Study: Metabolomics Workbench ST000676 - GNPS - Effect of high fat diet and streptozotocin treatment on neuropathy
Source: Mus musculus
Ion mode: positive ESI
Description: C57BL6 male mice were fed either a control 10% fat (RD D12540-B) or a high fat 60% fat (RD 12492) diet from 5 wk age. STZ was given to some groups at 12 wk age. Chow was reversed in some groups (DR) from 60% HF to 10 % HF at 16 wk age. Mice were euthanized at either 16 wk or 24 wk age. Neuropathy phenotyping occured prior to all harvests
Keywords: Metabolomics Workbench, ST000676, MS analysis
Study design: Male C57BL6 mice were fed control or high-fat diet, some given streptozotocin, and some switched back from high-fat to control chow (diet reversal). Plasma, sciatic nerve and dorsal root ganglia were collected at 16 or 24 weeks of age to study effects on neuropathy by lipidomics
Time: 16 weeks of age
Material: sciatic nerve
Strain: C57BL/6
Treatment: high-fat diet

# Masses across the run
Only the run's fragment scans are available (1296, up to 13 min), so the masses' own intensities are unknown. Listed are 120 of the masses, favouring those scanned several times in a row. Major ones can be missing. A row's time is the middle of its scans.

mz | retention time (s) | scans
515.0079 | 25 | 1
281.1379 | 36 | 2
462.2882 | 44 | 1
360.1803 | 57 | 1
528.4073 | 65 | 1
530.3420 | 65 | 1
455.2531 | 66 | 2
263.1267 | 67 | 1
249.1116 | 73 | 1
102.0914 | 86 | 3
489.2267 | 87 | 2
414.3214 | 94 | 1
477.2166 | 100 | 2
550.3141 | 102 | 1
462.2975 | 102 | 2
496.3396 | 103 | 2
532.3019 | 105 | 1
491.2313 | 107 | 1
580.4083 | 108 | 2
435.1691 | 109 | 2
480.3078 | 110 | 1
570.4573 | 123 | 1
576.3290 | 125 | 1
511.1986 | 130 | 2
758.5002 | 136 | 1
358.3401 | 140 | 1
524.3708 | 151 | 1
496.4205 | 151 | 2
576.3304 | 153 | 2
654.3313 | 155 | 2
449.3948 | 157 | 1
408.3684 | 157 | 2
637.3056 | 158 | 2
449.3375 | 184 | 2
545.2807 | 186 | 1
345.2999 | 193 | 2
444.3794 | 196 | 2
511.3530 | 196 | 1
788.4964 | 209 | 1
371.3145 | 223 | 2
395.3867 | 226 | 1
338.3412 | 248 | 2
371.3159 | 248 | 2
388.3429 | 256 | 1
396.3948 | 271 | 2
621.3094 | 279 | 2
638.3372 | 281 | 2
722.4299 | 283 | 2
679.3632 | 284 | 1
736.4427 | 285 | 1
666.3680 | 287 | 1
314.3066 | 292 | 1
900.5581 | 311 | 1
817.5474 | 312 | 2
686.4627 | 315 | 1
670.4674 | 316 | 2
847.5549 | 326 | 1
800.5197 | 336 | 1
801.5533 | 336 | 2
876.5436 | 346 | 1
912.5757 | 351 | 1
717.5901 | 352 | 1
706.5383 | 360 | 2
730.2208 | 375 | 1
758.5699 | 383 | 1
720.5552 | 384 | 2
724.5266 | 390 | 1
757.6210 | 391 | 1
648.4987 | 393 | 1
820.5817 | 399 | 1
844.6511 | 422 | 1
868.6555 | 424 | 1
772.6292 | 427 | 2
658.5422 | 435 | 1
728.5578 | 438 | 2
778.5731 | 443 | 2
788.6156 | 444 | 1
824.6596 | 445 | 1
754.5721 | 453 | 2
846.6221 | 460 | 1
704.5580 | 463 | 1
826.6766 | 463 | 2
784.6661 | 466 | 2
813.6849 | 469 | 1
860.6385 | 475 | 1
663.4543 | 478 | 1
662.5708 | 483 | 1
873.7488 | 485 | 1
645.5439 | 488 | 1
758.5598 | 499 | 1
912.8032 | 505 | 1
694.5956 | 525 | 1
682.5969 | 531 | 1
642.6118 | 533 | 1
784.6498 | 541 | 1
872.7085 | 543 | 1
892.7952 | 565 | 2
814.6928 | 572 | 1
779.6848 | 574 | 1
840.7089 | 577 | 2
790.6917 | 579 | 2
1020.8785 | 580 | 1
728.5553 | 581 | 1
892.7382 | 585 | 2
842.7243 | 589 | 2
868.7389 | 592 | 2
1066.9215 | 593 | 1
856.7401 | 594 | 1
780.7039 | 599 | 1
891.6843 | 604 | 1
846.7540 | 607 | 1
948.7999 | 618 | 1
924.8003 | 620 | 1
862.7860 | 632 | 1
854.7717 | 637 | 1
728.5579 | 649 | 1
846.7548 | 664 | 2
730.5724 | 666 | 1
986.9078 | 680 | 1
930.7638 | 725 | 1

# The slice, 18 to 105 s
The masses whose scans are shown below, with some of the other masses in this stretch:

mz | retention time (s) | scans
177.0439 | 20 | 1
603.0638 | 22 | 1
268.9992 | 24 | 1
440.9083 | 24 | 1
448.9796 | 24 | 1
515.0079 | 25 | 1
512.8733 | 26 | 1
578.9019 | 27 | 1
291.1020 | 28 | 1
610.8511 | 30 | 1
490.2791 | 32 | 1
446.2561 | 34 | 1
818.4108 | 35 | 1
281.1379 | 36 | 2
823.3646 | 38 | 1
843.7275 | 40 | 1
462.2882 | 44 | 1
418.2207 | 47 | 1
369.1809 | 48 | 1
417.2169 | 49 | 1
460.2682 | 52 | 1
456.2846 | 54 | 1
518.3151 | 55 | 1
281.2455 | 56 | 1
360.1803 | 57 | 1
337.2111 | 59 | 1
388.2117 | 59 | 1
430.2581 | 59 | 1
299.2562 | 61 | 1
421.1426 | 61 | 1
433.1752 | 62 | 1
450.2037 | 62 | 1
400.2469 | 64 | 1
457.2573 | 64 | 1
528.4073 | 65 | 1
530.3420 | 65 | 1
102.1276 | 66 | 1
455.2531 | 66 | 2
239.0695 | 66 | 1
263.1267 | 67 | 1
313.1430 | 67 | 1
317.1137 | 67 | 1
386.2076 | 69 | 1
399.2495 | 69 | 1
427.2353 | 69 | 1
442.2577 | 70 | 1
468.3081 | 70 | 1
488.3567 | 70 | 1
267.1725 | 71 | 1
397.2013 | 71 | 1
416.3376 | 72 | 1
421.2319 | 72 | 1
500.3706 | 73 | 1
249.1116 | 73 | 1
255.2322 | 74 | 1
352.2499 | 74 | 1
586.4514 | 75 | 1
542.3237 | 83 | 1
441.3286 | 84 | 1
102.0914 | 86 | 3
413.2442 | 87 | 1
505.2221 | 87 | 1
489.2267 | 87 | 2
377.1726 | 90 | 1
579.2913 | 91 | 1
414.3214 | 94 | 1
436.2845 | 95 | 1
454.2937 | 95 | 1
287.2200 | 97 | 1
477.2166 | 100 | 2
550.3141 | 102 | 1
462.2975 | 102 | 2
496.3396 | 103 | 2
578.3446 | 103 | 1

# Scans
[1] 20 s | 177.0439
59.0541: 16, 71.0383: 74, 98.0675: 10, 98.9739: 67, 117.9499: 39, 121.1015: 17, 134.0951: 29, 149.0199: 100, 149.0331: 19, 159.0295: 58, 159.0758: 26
No confident formula. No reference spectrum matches.

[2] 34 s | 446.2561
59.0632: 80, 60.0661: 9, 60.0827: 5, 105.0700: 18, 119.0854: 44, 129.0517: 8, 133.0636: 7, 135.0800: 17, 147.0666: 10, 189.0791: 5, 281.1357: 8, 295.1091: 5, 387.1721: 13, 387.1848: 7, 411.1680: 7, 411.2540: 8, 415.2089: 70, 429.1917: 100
Low-mass fragments fit 119.0854 C9H11+, 105.0700 C8H9+. No confident formula. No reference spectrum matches.

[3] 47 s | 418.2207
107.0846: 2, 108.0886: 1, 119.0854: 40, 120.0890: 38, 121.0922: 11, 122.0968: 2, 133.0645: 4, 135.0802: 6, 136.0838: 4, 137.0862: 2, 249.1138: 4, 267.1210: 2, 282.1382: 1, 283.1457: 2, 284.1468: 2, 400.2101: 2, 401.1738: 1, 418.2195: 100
Low-mass fragments fit 135.0802 C9H11O+, 119.0854 C9H11+. No confident formula. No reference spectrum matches.

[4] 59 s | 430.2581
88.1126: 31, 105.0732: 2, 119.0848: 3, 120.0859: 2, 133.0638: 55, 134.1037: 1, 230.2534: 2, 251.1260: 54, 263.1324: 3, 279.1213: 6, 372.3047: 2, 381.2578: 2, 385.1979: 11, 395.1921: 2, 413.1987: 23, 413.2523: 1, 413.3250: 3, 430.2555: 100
Formula only (level 4): C25H35NO5, [M+H]+.
Annotated peaks: 88.1126 C5H14N+; 119.0848 C9H11+; 133.0638 C9H9O+; 251.1260 C14H19O4+; 279.1213 C15H19O5+; 385.1979 C23H29O5+; 430.2555 precursor

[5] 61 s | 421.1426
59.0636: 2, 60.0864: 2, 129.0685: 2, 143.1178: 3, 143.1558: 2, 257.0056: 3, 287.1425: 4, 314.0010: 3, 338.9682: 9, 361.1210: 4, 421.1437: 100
Mass differences fit C2H4O2 to 361.1210. Low-mass fragments fit 143.1178 C7H15N2O+. No confident formula. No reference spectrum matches.

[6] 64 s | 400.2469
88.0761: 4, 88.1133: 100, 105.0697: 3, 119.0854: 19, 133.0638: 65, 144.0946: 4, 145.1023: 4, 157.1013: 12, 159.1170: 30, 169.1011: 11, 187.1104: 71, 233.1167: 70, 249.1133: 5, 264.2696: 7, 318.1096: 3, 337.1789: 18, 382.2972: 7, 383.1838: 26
Tentative composition C22H35NNaO4+. This ion alone may not settle the call.
Annotated peaks: 119.0854 C9H11+; 133.0638 C9H9O+; 157.1013 C12H13+; 159.1170 C12H15+; 169.1011 C13H13+; 187.1104 C13H15O+; 233.1167 C14H17O3+

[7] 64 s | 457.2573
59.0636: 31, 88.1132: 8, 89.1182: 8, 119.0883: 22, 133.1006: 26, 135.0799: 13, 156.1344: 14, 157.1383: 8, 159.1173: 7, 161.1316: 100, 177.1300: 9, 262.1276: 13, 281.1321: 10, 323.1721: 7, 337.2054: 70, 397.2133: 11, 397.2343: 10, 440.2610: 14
Tentative composition C27H37O6+. This ion alone may not settle the call.

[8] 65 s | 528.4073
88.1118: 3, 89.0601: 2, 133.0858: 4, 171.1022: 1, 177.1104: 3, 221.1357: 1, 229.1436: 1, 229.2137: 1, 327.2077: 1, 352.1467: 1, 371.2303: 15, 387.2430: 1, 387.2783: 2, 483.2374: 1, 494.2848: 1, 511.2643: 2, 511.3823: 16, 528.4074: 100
[M+NH4]+ of C26H54O9; a weak lead is CCCCCCCCCCOCCOCCOCCOCCOCCOCCOCCOCCO or something close to it. A better scan would help confirm this.
Annotated peaks: 89.0601 C4H9O2+; 133.0858 C6H13O3+; 229.1436 C12H21O4+; 511.3823 C26H55O9+; 528.4074 precursor

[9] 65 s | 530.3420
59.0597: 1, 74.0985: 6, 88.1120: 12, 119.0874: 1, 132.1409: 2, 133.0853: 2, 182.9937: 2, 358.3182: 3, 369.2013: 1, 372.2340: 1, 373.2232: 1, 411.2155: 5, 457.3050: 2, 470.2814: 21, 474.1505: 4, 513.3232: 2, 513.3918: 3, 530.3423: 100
Tentative composition C29H49NNaO6+. A better scan would help confirm this.

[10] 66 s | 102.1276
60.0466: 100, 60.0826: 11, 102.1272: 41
Tentative composition C6H16N+.

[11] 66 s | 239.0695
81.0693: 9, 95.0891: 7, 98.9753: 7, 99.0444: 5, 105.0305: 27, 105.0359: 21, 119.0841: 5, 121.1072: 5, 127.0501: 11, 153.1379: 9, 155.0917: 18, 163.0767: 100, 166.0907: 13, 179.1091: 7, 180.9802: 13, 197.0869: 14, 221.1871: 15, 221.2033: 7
Tentative composition C15H11O3+. The call may need more than this one scan.

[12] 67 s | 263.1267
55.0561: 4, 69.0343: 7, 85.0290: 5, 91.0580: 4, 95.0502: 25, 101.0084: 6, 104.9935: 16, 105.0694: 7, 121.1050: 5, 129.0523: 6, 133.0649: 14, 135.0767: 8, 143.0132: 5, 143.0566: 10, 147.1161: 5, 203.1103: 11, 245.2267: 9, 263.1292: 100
Low-mass fragments fit 147.1161 C11H15+, 105.0694 C8H9+, 85.0290 C4H5O2+. No confident formula. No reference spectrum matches.

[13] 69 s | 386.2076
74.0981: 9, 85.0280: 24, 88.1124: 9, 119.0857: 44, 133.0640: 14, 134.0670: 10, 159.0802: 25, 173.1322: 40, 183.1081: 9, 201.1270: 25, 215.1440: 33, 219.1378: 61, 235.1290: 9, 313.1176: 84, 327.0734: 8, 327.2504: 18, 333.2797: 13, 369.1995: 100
Low-mass fragments fit 173.1322 C13H17+, 119.0857 C9H11+, 88.1124 C5H14N+, 85.0280 C4H5O2+. No confident formula. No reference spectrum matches.

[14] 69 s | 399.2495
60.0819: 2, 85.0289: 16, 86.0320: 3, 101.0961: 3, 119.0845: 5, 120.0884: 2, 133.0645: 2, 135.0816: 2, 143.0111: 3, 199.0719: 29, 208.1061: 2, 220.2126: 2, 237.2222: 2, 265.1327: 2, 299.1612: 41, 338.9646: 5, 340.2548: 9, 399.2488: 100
[M+H]+ of C18H39O7P: Tri(butoxyethyl)phosphate, CCCCOCCOP(=O)(OCCOCCCC)OCCOCCCC. Likely class: Organic phosphoric acids and derivatives.
Annotated peaks: 85.0289 C4H5O2+; 101.0961 C6H13O+ (*CCOCCCC); 119.0845 C9H11+; 133.0645 C9H9O+; 199.0719 C6H16O5P+; 299.1612 C12H28O6P+ (*OP(=O)(OCCOCCCC)OCCOCCCC); 399.2488 precursor
Structure candidates for C18H39O7P [M+H]+, most likely first: Tri(butoxyethyl)phosphate, CCCCOCCOP(=O)(OCCOCCCC)OCCOCCCC, p=94%; something else, p=6%

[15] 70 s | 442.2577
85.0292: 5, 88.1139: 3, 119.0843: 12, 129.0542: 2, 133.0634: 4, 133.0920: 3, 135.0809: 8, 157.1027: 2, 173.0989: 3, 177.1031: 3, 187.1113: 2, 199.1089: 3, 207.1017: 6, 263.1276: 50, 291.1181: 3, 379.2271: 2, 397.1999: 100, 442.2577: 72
Mass differences fit C2H7N to 397.1999. Low-mass fragments fit 135.0809 C9H11O+, 119.0843 C9H11+. No confident formula. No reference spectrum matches.

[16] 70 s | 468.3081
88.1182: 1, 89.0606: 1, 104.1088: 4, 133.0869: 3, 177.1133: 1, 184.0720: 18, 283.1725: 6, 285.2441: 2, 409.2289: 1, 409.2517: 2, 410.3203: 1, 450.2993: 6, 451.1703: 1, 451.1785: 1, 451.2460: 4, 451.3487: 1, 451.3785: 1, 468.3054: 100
Ion formula C22H47NO7P+; adduct and structure open. Likely class: Glycerophospholipids. A better scan would help confirm this.
Annotated peaks: 184.0720 C5H15NO4P+; 450.2993 C22H45NO6P+; 468.3054 precursor

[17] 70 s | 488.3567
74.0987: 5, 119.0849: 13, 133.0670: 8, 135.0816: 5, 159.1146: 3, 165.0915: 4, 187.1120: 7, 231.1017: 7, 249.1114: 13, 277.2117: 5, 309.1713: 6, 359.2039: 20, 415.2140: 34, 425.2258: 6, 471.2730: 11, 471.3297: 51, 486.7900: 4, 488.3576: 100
Likely CC(C)(C)CC(C)(C)c1ccc(OCCOCCOCCOCCOCCOCCO)cc1 (C26H46O7, [M+NH4]+). A better scan would help confirm this.
Annotated peaks: 119.0849 C9H11+; 165.0915 C10H13O2+; 187.1120 C13H15O+; 231.1017 C14H15O3+; 249.1114 C14H17O4+; 359.2039 C18H31O7+ (*c1ccc(OCCOCCOCCOCCOCCOCCO)cc1); 471.3297 C26H47O7+; 488.3576 precursor
Structure candidates for C26H46O7 [M+NH4]+, most likely first: CC(C)(C)CC(C)(C)c1ccc(OCCOCCOCCOCCOCCOCCO)cc1, p=71%; something else, p=29%

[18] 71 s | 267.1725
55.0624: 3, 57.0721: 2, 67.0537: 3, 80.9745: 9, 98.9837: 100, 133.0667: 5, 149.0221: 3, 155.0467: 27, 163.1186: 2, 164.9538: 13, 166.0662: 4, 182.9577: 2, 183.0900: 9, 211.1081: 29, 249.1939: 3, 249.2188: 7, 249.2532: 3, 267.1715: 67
[M+H]+ of C12H27O4P; best candidate, uncertain: Tributyl phosphate, CCCCOP(=O)(OCCCC)OCCCC. Likely class: Organic phosphoric acids and derivatives. A better scan would help confirm this.
Annotated peaks: 98.9837 H4O4P+; 155.0467 C4H12O4P+; 211.1081 C8H20O4P+; 267.1715 precursor
Structure candidates for C12H27O4P [M+H]+, most likely first: Tributyl phosphate, CCCCOP(=O)(OCCCC)OCCCC, p=66%; Triisobutyl phosphate, CC(C)COP(=O)(OCC(C)C)OCC(C)C, p=5%; something else, p=29%

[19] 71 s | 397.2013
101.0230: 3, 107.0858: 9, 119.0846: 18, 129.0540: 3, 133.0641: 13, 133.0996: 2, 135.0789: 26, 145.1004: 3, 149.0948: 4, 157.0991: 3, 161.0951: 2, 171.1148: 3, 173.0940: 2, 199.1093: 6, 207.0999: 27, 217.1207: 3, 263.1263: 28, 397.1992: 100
Tentative composition C24H29O5+.
Annotated peaks: 101.0230 C4H5O3+; 107.0858 C8H11+; 119.0846 C9H11+; 129.0540 C6H9O3+; 133.0641 C9H9O+; 145.1004 C11H13+; 149.0948 C10H13O+; 161.0951 C11H13O+; 207.0999 C12H15O3+; 217.1207 C14H17O2+; 263.1263 C15H19O4+; 397.1992 precursor
Structure candidates for C24H30O6 [M+H-H2O]+, most likely first: Dimethyldibenzylidene sorbitol, Cc1ccc(C2OC3COC(c4ccc(C)c(C)c4)OC3C(C(O)CO)O2)cc1C, p=10%; Cc1cc(C)cc(C2OC3COC(c4cc(C)cc(C)c4)OC3C(C(O)CO)O2)c1, p=3%; something else, p=87%

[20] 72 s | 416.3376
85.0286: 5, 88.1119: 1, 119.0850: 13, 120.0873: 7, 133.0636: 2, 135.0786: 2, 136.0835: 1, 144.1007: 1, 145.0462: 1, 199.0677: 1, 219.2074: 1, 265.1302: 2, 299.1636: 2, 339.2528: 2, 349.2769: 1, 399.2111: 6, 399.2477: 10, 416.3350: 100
Ion formula C23H46NO5+; adduct and structure open.

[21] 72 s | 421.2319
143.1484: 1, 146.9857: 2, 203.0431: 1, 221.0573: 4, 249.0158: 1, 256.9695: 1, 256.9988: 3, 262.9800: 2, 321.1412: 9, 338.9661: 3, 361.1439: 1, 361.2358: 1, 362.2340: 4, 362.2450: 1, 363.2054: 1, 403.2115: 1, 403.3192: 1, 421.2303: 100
Comes out with scan 14, and together they fit one molecule, C18H39O7P, as [M+H]+ there and [M+Na]+ here. Likely Tri(butoxyethyl)phosphate, CCCCOCCOP(=O)(OCCOCCCC)OCCOCCCC or a close isomer (C18H39O7P, [M+Na]+).

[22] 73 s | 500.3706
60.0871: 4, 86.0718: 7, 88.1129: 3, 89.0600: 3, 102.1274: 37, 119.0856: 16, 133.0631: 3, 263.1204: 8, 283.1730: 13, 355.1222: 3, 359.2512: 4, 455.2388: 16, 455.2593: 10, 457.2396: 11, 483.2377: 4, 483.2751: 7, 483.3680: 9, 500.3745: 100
Low-mass fragments fit 119.0856 C9H11+, 102.1274 C6H16N+, 89.0600 C4H9O2+. No confident formula. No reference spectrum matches.

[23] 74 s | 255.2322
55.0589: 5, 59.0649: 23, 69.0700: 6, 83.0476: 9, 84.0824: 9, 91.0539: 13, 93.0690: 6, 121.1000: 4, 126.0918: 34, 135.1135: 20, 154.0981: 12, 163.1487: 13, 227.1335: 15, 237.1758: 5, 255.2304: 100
Low-mass fragments fit 69.0700 C5H9+. No confident formula. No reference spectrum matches.

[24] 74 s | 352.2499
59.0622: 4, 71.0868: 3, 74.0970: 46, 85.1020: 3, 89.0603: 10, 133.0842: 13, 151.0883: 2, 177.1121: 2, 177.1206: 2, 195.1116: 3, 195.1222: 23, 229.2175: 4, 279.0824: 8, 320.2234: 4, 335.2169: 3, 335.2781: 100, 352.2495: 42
Tentative composition C20H34NO4+. A better scan would help confirm this. Some main peaks are unassigned, so the spectrum may be mixed.

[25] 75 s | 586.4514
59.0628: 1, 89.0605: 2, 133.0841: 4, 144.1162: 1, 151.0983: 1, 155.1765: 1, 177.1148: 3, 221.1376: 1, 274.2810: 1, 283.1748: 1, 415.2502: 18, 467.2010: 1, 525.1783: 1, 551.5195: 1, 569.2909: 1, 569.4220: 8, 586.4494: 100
Tentative composition C29H64NO10+. A better scan would help confirm this.

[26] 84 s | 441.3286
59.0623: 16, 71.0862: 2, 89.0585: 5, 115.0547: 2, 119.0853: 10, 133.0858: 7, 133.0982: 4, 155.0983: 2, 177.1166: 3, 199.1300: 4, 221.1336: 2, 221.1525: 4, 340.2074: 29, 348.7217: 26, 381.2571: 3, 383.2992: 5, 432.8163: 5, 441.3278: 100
Low-mass fragments fit 133.0858 C6H13O3+, 119.0853 C9H11+, 115.0547 C9H7+, 71.0862 C5H11+. No confident formula. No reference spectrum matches.

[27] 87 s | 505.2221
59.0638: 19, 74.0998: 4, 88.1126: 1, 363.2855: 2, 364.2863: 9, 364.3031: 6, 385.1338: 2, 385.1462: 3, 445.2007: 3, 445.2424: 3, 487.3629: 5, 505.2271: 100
Mass differences fit C2H4O2 to 445.2007. Low-mass fragments fit 88.1126 C5H14N+. No confident formula. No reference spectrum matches.

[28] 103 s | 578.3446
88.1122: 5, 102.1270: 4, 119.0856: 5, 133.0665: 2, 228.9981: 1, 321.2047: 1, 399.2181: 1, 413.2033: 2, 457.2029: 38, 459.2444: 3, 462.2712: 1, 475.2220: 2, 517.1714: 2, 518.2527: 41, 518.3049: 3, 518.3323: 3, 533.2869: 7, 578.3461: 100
Mass differences fit C2H7N to 533.2869. Low-mass fragments fit 119.0856 C9H11+, 102.1270 C6H16N+, 88.1122 C5H14N+. No confident formula. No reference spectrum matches.

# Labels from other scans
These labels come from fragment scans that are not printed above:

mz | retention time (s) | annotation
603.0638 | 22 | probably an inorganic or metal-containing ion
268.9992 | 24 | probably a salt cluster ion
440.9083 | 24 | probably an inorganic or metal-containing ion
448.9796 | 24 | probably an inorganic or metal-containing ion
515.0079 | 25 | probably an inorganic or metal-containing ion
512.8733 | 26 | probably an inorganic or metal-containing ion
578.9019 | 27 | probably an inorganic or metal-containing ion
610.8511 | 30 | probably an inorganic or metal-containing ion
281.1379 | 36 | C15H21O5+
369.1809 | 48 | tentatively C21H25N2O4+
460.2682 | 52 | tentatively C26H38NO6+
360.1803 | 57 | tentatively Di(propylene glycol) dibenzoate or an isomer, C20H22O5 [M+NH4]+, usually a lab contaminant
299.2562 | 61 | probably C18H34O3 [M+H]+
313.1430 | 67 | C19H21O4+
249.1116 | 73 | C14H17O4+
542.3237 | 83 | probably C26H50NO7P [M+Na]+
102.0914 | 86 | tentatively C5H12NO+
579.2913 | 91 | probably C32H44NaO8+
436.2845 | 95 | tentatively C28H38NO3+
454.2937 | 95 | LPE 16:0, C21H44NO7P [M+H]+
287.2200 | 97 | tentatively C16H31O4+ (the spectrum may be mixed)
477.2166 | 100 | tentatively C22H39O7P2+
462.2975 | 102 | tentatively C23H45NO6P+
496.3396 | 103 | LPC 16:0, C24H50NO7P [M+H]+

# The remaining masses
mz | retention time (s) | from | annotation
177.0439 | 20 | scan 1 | unassigned
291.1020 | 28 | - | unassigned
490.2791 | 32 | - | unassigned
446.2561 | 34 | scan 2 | unassigned
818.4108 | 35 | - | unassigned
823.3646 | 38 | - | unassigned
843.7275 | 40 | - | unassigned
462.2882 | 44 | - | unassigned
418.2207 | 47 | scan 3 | unassigned
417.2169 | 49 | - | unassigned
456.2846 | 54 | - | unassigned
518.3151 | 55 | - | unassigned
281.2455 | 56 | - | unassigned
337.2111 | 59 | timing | probably [M+K]+ of the molecule that gives 299.2562 (C18H34O3)
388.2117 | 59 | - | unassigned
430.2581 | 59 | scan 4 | probably C25H35NO5 [M+H]+
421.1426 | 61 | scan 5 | unassigned
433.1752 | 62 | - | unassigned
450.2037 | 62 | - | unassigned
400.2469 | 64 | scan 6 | tentatively C22H35NNaO4+
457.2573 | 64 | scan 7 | tentatively C27H37O6+
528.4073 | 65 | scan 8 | tentatively CCCCCCCCCCOCCOCCOCCOCCOCCOCCOCCOCCO or an isomer, C26H54O9 [M+NH4]+, usually a lab contaminant
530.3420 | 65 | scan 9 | tentatively C29H49NNaO6+
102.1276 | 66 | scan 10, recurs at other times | tentatively C6H16N+ (perhaps background, or a peak's tail)
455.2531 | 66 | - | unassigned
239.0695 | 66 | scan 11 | tentatively C15H11O3+
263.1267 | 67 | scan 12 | unassigned
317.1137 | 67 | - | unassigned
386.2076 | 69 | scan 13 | unassigned
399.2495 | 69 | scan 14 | Tri(butoxyethyl)phosphate, C18H39O7P [M+H]+, usually a lab contaminant
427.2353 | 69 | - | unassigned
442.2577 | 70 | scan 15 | unassigned
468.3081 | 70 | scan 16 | probably C22H47NO7P+
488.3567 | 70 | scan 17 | likely CC(C)(C)CC(C)(C)c1ccc(OCCOCCOCCOCCOCCOCCO)cc1, C26H46O7 [M+NH4]+, usually a lab contaminant
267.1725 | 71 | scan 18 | tentatively Tributyl phosphate, C12H27O4P [M+H]+, usually a lab contaminant
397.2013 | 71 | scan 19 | tentatively C24H29O5+
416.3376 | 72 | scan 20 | probably C23H46NO5+
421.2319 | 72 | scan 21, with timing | probably [M+Na]+ of the molecule that gives 399.2495 (Tri(butoxyethyl)phosphate), usually a lab contaminant
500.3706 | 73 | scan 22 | unassigned
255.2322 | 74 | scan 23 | unassigned
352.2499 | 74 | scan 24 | tentatively C20H34NO4+ (the spectrum may be mixed)
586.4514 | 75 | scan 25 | tentatively C29H64NO10+
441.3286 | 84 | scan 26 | unassigned
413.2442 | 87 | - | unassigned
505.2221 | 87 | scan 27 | unassigned
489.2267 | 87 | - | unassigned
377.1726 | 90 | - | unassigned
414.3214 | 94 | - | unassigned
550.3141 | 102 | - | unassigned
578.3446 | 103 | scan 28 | unassigned

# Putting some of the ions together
- At 61 s, 2 masses probably come from one molecule, C18H34O3: 299.2562 [M+H]+ and 337.2111 [M+K]+.
- At 69 s, 2 masses probably come from one molecule, Tri(butoxyethyl)phosphate (C18H39O7P), usually a lab contaminant: 399.2495 [M+H]+ and 421.2319 [M+Na]+.